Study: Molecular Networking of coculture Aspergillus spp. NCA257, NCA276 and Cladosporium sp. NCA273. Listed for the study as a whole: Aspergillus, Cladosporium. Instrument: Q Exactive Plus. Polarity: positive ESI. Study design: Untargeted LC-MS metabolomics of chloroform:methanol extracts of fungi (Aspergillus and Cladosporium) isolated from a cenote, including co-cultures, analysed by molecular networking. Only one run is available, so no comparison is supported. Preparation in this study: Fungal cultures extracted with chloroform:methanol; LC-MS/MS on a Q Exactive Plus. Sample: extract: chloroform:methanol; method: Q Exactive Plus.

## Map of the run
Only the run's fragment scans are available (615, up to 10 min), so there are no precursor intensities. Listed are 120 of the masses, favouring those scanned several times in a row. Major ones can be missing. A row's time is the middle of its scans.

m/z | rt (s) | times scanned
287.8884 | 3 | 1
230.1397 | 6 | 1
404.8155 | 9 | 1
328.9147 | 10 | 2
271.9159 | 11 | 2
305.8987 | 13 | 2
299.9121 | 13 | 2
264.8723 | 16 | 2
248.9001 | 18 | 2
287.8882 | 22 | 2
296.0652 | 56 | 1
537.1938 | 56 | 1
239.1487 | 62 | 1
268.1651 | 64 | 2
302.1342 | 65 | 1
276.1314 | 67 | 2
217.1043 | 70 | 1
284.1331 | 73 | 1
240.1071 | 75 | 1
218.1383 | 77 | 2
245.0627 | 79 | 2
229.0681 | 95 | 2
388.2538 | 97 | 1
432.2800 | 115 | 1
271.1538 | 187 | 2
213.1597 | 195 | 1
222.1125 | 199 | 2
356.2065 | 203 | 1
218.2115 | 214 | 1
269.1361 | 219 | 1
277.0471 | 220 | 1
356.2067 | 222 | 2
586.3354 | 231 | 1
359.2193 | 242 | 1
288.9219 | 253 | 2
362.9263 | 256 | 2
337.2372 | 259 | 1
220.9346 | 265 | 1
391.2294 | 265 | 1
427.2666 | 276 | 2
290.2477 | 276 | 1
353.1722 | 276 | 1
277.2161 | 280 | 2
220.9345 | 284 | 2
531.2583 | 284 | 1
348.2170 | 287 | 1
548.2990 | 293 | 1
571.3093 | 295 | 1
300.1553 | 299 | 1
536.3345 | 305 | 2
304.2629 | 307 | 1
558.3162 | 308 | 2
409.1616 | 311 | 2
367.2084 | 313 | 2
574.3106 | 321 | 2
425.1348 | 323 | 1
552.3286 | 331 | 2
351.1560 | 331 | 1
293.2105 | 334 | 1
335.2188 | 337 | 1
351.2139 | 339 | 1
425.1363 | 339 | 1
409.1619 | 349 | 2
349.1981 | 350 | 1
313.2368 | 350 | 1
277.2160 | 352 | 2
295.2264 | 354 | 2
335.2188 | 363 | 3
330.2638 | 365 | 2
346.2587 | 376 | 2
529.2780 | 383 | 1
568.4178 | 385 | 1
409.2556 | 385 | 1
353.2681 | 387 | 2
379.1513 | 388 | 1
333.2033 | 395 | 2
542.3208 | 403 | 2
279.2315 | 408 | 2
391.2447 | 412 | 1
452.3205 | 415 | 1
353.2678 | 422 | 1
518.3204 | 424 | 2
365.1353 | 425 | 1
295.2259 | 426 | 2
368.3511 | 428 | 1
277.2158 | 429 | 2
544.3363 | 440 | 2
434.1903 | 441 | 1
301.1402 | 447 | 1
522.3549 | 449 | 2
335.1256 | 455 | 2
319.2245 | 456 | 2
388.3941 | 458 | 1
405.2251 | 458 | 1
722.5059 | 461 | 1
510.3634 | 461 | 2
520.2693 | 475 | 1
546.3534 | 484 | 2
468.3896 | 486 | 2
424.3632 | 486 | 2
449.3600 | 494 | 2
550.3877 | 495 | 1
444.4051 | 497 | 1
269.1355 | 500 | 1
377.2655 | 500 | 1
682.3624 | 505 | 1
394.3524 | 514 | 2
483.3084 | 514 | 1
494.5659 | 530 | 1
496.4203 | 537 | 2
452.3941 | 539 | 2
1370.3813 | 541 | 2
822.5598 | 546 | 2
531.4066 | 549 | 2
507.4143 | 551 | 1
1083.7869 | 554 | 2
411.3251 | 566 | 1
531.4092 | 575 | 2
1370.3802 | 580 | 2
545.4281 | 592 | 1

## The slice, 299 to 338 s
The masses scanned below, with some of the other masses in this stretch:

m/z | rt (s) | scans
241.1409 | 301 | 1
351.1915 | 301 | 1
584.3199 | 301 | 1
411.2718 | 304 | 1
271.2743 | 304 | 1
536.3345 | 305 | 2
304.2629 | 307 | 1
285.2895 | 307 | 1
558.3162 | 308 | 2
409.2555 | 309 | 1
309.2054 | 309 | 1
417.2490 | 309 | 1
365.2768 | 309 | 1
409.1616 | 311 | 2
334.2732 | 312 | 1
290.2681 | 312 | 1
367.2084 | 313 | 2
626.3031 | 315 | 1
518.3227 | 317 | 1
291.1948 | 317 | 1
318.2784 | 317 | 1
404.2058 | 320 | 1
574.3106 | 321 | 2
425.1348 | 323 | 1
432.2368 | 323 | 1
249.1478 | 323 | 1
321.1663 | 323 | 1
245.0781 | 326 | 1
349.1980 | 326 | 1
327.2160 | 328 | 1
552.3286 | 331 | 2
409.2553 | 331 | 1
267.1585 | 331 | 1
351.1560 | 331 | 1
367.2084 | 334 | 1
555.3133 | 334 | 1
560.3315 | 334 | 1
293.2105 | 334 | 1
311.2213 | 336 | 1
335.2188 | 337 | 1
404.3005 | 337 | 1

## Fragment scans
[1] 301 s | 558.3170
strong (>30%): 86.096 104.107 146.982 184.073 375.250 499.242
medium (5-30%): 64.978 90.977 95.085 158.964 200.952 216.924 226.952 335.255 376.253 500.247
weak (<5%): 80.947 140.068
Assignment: Likely the lipid PC 18:1 (C26H50NO8P, [M+Na]+). This ion alone may not settle the call. (p = 0.82).
Assigned peaks: 499.242: C23H41NaO8P+; 375.250: C21H36NaO4+; 335.255: C19H36NaO3+; 146.982: C2H5NaO4P+; 140.068: C5H11NNaO2+; 104.107: C5H14NO+; 95.085: C7H11+; 86.096: C5H12N+

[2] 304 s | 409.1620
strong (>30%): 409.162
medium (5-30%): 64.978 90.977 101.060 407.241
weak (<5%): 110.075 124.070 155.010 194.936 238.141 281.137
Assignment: Ion formula probably C22H26NaO6+.

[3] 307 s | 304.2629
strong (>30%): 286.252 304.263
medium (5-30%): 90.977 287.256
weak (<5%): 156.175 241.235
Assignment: [M+H]+ of C20H33NO; best candidate, uncertain: 2-benzyl-5-nonylpyrrolidin-3-ol, CCCCCCCCCC1CC(O)C(Cc2ccccc2)N1. (p = 0.51).
Assigned peaks: 304.263: precursor; 286.252: C20H32N+; 156.175: C10H22N+
Possible structures (probability): 2-benzyl-5-nonylpyrrolidin-3-ol, CCCCCCCCCC1CC(O)C(Cc2ccccc2)N1 as [M+H]+: 0.51; 2-amino-1-phenyltetradecane-3,5-diol, CCCCCCCCCC(O)CC(O)C(N)Cc1ccccc1 as [M+H-H2O]+: 0.04; CCCCCCCCC=CCC(O)C(N)Cc1ccccc1 as [M+H]+ (in silico): 0.03; something else: 0.42

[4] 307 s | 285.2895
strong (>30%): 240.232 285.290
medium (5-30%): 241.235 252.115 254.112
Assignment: Ion C17H37N2O+, likely [M+H]+ of C17H36N2O; structure open. (p = 0.74).
Assigned peaks: 285.290: precursor; 240.232: C15H30NO+
Possible structures for C17H36N2O [M+H]+ (probability): N-[3-(Dimethylamino)propyl]dodecanamide, CCCCCCCCCCCC(=O)NCCCN(C)C: 0.44; N-[2-(dimethylamino)ethyl]tridecanamide, CCCCCCCCCCCCC(=O)NCCN(C)C: 0.08; N-[3-(ethylamino)propyl]dodecanamide, CCCCCCCCCCCC(=O)NCCCNCC: 0.04; something else: 0.44

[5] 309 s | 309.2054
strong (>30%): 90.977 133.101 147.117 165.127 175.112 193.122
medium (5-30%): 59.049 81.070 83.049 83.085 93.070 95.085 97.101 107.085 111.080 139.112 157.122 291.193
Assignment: Ion formula probably C18H29O4+. (p = 0.79).
Assigned peaks: 193.122: C12H17O2+; 175.112: C12H15O+; 165.127: C11H17O+; 157.122: C9H17O2+; 147.117: C11H15+; 139.112: C9H15O+; 133.101: C10H13+; 111.080: C7H11O+; 107.085: C8H11+; 97.101: C7H13+; 95.085: C7H11+; 93.070: C7H9+; 83.085: C6H11+; 83.049: C5H7O+; 81.070: C6H9+; 59.049: C3H7O+
Possible structures for C18H28O4 [M+H]+ (probability): CC(C)CC1C(=O)OC2OC3(C)CCC4C(C)CCC1C24O3: 0.34; CCCCC1C(=O)OC2OC3(C)CCC4C(C)CCC1C24O3: 0.24; CC1=C(CCCO)OC2OC3(C)CCC4C(C)CCC1C24O3: 0.03; something else: 0.39

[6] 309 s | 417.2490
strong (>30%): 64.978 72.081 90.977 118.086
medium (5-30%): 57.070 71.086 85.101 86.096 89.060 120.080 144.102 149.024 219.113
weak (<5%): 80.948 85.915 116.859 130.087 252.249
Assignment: Small ions: 144.102 C7H14NO2+, 120.080 C8H10N+, 118.086 C5H12NO2+, 89.060 C4H9O2+, 86.096 C5H12N+, 85.101 C6H13+, 72.081 C4H10N+, 71.086 C5H11+, 57.070 C4H9+. No formula scored well. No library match.

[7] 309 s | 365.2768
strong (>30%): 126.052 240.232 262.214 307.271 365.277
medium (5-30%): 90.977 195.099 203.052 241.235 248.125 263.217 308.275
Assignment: [M+Na]+ of C19H38N2O3: Lauramidopropyl betaine, CCCCCCCCCCCC(=O)NCCC[N+](C)(C)CC(=O)[O-], or an isomer much like it. (p = 0.91).
Assigned peaks: 365.277: precursor; 307.271: C17H36N2NaO+; 262.214: C15H29NNaO+; 240.232: C15H30NO+; 195.099: C9H16NaO3+; 126.052: C4H9NNaO2+

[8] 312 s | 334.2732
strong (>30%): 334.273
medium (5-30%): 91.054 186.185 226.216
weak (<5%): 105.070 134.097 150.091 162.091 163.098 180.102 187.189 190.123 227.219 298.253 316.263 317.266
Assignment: Composition C21H36NO2+; not identified further. (p = 1.00).
Assigned peaks: 334.273: precursor; 316.263: C21H34NO+; 298.253: C21H32N+; 226.216: C14H28NO+; 190.123: C12H16NO+; 186.185: C11H24NO+; 180.102: C10H14NO2+; 162.091: C10H12NO+; 150.091: C9H12NO+; 134.097: C9H12N+; 105.070: C8H9+; 91.054: C7H7+

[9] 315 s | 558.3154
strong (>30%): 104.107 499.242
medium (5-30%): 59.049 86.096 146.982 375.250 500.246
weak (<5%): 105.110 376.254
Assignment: Lipid PC 18:1 (C26H50NO8P, [M+Na]+); chains and positions are not fixed. (p = 0.93).
Assigned peaks: 499.242: C23H41NaO8P+; 375.250: C21H36NaO4+; 146.982: C2H5NaO4P+; 104.107: C5H14NO+; 86.096: C5H12N+; 59.049: C3H7O+

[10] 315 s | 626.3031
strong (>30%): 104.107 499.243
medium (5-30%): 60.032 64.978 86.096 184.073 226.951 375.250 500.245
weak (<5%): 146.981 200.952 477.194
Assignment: Small ions: 104.107 C5H14NO+, 86.096 C5H12N+. Commonly read as 104.107 (choline), though other structures fit. No formula scored well. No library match.

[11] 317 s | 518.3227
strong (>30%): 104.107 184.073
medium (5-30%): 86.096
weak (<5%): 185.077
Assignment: [M+H]+ of LPC 18:3, C26H48NO7P (rule-based lipid annotation).
Assigned peaks: 184.073: C5H15NO4P+; 104.107: C5H14NO+; 86.096: C5H12N+

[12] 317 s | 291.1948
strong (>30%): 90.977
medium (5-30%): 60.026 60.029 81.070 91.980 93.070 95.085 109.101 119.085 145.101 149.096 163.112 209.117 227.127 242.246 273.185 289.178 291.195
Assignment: Composition C18H27O3+; not identified further.

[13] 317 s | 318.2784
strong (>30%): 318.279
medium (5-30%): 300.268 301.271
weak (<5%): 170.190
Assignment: Composition C21H36NO+; not identified further. (p = 1.00).
Assigned peaks: 318.279: precursor; 300.268: C21H34N+; 170.190: C11H24N+

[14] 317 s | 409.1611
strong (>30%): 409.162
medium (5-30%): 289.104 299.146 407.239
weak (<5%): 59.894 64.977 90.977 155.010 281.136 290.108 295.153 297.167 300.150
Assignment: Ion formula probably C22H26NaO6+.

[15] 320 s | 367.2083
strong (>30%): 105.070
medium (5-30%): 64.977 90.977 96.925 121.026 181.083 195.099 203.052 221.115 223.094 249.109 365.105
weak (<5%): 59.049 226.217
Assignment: Ion formula probably C18H32NaO6+. This spectrum alone may not be enough to confirm it. (p = 0.65).
Assigned peaks: 249.109: C12H18NaO4+; 223.094: C10H16NaO4+; 221.115: C11H18NaO3+; 203.052: C6H12NaO6+; 195.099: C9H16NaO3+; 181.083: C8H14NaO3+; 121.026: C5H6NaO2+; 105.070: C8H9+; 59.049: C3H7O+

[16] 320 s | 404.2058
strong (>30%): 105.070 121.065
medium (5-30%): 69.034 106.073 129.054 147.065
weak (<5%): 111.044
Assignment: Ion C22H30NO6+, likely [M+NH4]+ of C22H26O6; structure open. (p = 0.98).
Assigned peaks: 147.065: C6H11O4+; 129.054: C6H9O3+; 121.065: C8H9O+; 111.044: C6H7O2+; 105.070: C8H9+; 69.034: C4H5O+
Possible structures for C22H26O6 [M+NH4]+ (probability): Cc1ccc(C2OC3COC(c4ccc(C)cc4)OC3C(C(O)CO)O2)cc1: 0.47; Cc1ccc(C2OCC(C(O)C(O)C3COC(c4ccc(C)cc4)O3)O2)cc1: 0.09; Cc1ccccc1C1OC2COC(c3ccccc3C)OC2C(C(O)CO)O1: 0.04; Cc1ccc(C2OCC(C3OC(c4ccc(C)cc4)OC3C(O)CO)O2)cc1: 0.03; something else: 0.37

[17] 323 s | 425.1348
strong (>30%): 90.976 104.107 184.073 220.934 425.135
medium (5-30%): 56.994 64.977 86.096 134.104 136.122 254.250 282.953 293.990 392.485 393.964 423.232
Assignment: Elutes with scan 16, and the two masses fit one molecule, C22H26O6, as [M+NH4]+ there and [M+K]+ here. Going by this scan only: Small ions: 104.107 C5H14NO+, 86.096 C5H12N+. Commonly read as 104.107 (choline), though other structures fit. No formula scored well. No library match.

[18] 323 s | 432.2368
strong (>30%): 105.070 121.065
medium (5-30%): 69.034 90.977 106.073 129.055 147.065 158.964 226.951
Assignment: Ion C24H34NO6+, likely [M+NH4]+ of C24H30O6; structure open. (p = 0.74).
Assigned peaks: 147.065: C6H11O4+; 129.055: C6H9O3+; 121.065: C8H9O+; 105.070: C8H9+; 69.034: C4H5O+
Possible structures for C24H30O6 [M+NH4]+ (probability): Cc1ccc(C2OC3COC(c4ccc(C(C)C)cc4)OC3C(C(O)CO)O2)cc1 (in silico): 0.09; Cc1ccc(C2OCC3OC(c4ccc(C(C)C)cc4)OC(C(O)CO)C3O2)cc1 (in silico): 0.03; something else: 0.88

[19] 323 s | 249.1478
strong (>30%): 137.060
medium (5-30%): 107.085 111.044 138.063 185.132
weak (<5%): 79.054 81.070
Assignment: Composition C15H21O3+; not identified further. (p = 1.00).
Assigned peaks: 185.132: C14H17+; 137.060: C8H9O2+; 111.044: C6H7O2+; 107.085: C8H11+; 81.070: C6H9+; 79.054: C6H7+

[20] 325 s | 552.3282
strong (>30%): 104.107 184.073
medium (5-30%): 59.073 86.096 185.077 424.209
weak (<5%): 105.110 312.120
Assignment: Tentatively the lipid LPC 18:2;O2 (C26H50NO9P, [M+H]+). (p = 0.89).
Assigned peaks: 424.209: C18H35NO8P+; 312.120: C11H23NO7P+; 184.073: C5H15NO4P+; 104.107: C5H14NO+; 86.096: C5H12N+

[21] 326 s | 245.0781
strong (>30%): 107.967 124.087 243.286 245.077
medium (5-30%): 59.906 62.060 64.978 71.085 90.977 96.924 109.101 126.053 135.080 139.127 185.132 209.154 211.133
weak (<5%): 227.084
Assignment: Small ions: 135.080 C9H11O+, 109.101 C8H13+, 71.085 C5H11+, 62.060 C2H8NO+. No formula scored well. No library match.

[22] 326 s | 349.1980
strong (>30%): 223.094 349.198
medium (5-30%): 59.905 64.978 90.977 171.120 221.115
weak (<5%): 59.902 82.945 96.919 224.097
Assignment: Ion formula probably C18H30NaO5+. (p = 0.62).
Assigned peaks: 349.198: precursor; 223.094: C10H16NaO4+; 221.115: C11H18NaO3+

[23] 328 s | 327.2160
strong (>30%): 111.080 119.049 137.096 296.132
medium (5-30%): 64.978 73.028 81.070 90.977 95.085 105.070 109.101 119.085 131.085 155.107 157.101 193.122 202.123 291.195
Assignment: Ion formula probably C18H31O5+. (p = 0.57).
Assigned peaks: 291.195: C18H27O3+; 193.122: C12H17O2+; 157.101: C12H13+; 155.107: C9H15O2+; 137.096: C9H13O+; 131.085: C10H11+; 119.085: C9H11+; 119.049: C8H7O+; 111.080: C7H11O+; 109.101: C8H13+; 105.070: C8H9+; 95.085: C7H11+; 81.070: C6H9+; 73.028: C3H5O2+

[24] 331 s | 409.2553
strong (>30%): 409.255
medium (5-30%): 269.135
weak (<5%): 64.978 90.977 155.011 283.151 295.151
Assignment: Tentative formulas, best first: C21H38NaO6+ 0.09. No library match.

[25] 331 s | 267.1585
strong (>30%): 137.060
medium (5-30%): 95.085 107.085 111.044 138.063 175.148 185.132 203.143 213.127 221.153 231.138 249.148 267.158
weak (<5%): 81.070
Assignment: Composition C15H23O4+; not identified further. (p = 1.00).
Assigned peaks: 267.158: precursor; 249.148: C15H21O3+; 231.138: C15H19O2+; 221.153: C14H21O2+; 213.127: C15H17O+; 203.143: C14H19O+; 185.132: C14H17+; 175.148: C13H19+; 137.060: C8H9O2+; 111.044: C6H7O2+; 107.085: C8H11+; 95.085: C7H11+; 81.070: C6H9+

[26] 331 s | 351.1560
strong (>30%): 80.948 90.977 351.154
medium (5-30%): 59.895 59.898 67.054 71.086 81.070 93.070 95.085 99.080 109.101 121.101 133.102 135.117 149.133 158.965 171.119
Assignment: Small ions: 149.133 C11H17+, 135.117 C10H15+, 121.101 C9H13+, 109.101 C8H13+, 95.085 C7H11+, 93.070 C7H9+, 81.070 C6H9+, 71.086 C5H11+, 67.054 C5H7+. No formula scored well. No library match.

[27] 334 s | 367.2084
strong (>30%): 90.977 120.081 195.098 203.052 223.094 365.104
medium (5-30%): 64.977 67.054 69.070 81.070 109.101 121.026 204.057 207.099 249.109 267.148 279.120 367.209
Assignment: Small ions: 120.081 C8H10N+, 109.101 C8H13+, 81.070 C6H9+, 69.070 C5H9+, 67.054 C5H7+. Commonly read as 120.081 (phenylalanine immonium), though other structures fit. No formula scored well. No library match.

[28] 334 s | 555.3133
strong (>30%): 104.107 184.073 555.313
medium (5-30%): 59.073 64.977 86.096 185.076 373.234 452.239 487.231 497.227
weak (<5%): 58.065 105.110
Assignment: Small ions: 104.107 C5H14NO+, 86.096 C5H12N+. Commonly read as 104.107 (choline), though other structures fit. No formula scored well. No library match.

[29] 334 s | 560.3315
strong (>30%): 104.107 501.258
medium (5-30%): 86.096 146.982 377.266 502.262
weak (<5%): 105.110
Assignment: Likely the lipid LPC 18:1;O (C26H52NO8P, [M+Na]+). (p = 0.87).
Assigned peaks: 501.258: C23H43NaO8P+; 377.266: C21H38NaO4+; 146.982: C2H5NaO4P+; 104.107: C5H14NO+; 86.096: C5H12N+

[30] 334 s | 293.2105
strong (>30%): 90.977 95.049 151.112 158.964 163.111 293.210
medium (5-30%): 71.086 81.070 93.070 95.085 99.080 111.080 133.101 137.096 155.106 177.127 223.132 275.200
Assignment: Composition C18H29O3+; not identified further. This ion alone may not settle the call. (p = 0.97).
Assigned peaks: 293.210: precursor; 275.200: C18H27O2+; 223.132: C13H19O3+; 177.127: C12H17O+; 163.111: C11H15O+; 155.106: C9H15O2+; 151.112: C10H15O+; 137.096: C9H13O+; 133.101: C10H13+; 111.080: C7H11O+; 99.080: C6H11O+; 95.085: C7H11+; 95.049: C6H7O+; 93.070: C7H9+; 81.070: C6H9+; 71.086: C5H11+

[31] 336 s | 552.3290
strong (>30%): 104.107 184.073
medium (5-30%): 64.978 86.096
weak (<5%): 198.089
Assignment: Tentatively the lipid LPC 18:2;O2 (C26H50NO9P, [M+H]+). (p = 0.89).
Assigned peaks: 198.089: C6H17NO4P+; 184.073: C5H15NO4P+; 104.107: C5H14NO+; 86.096: C5H12N+

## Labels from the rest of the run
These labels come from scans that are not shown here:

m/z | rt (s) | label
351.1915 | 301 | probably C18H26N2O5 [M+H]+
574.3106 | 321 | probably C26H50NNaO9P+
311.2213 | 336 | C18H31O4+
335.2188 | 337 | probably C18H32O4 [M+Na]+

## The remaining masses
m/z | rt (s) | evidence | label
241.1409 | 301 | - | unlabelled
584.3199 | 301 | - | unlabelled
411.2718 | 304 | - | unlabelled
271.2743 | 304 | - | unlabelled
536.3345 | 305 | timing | probably [M+H]+ of the molecule that gives 558.3162 (likely PC 18:1)
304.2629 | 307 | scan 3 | tentatively 2-benzyl-5-nonylpyrrolidin-3-ol, C20H33NO [M+H]+
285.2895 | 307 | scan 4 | probably C17H36N2O [M+H]+
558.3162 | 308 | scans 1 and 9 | likely PC 18:1, C26H50NO8P [M+Na]+
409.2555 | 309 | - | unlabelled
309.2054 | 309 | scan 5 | tentatively C18H29O4+
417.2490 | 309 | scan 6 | unlabelled
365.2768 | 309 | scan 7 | Lauramidopropyl betaine or an isomer, C19H38N2O3 [M+Na]+, usually a lab contaminant
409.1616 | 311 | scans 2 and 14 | tentatively C22H26NaO6+
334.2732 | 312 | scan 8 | C21H36NO2+
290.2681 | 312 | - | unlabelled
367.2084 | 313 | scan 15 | tentatively C18H32NaO6+
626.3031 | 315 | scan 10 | unlabelled
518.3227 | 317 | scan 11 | LPC 18:3, C26H48NO7P [M+H]+
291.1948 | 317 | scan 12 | probably C18H27O3+
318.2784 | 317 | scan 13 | C21H36NO+
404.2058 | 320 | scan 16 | probably C22H26O6 [M+NH4]+
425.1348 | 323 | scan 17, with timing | probably [M+K]+ of the molecule that gives 404.2058 (C22H26O6)
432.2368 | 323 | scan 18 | probably C24H30O6 [M+NH4]+
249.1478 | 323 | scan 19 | C15H21O3+
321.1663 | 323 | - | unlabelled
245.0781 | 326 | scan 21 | unlabelled
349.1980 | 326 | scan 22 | tentatively C18H30NaO5+
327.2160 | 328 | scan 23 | tentatively C18H31O5+
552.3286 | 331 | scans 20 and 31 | tentatively LPC 18:2;O2, C26H50NO9P [M+H]+
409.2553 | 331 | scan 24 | unlabelled
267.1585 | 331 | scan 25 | C15H23O4+
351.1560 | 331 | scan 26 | unlabelled
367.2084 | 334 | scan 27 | unlabelled
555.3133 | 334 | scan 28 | unlabelled
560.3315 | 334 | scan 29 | likely LPC 18:1;O, C26H52NO8P [M+Na]+
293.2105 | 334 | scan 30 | probably C18H29O3+
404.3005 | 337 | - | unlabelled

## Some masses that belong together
- At 308 s, 2 masses probably come from one molecule, likely PC 18:1 (C26H50NO8P): 558.3162 [M+Na]+ and 536.3345 [M+H]+.
- At 320 s, 2 masses probably come from one molecule, C22H26O6: 404.2058 [M+NH4]+ and 425.1348 [M+K]+.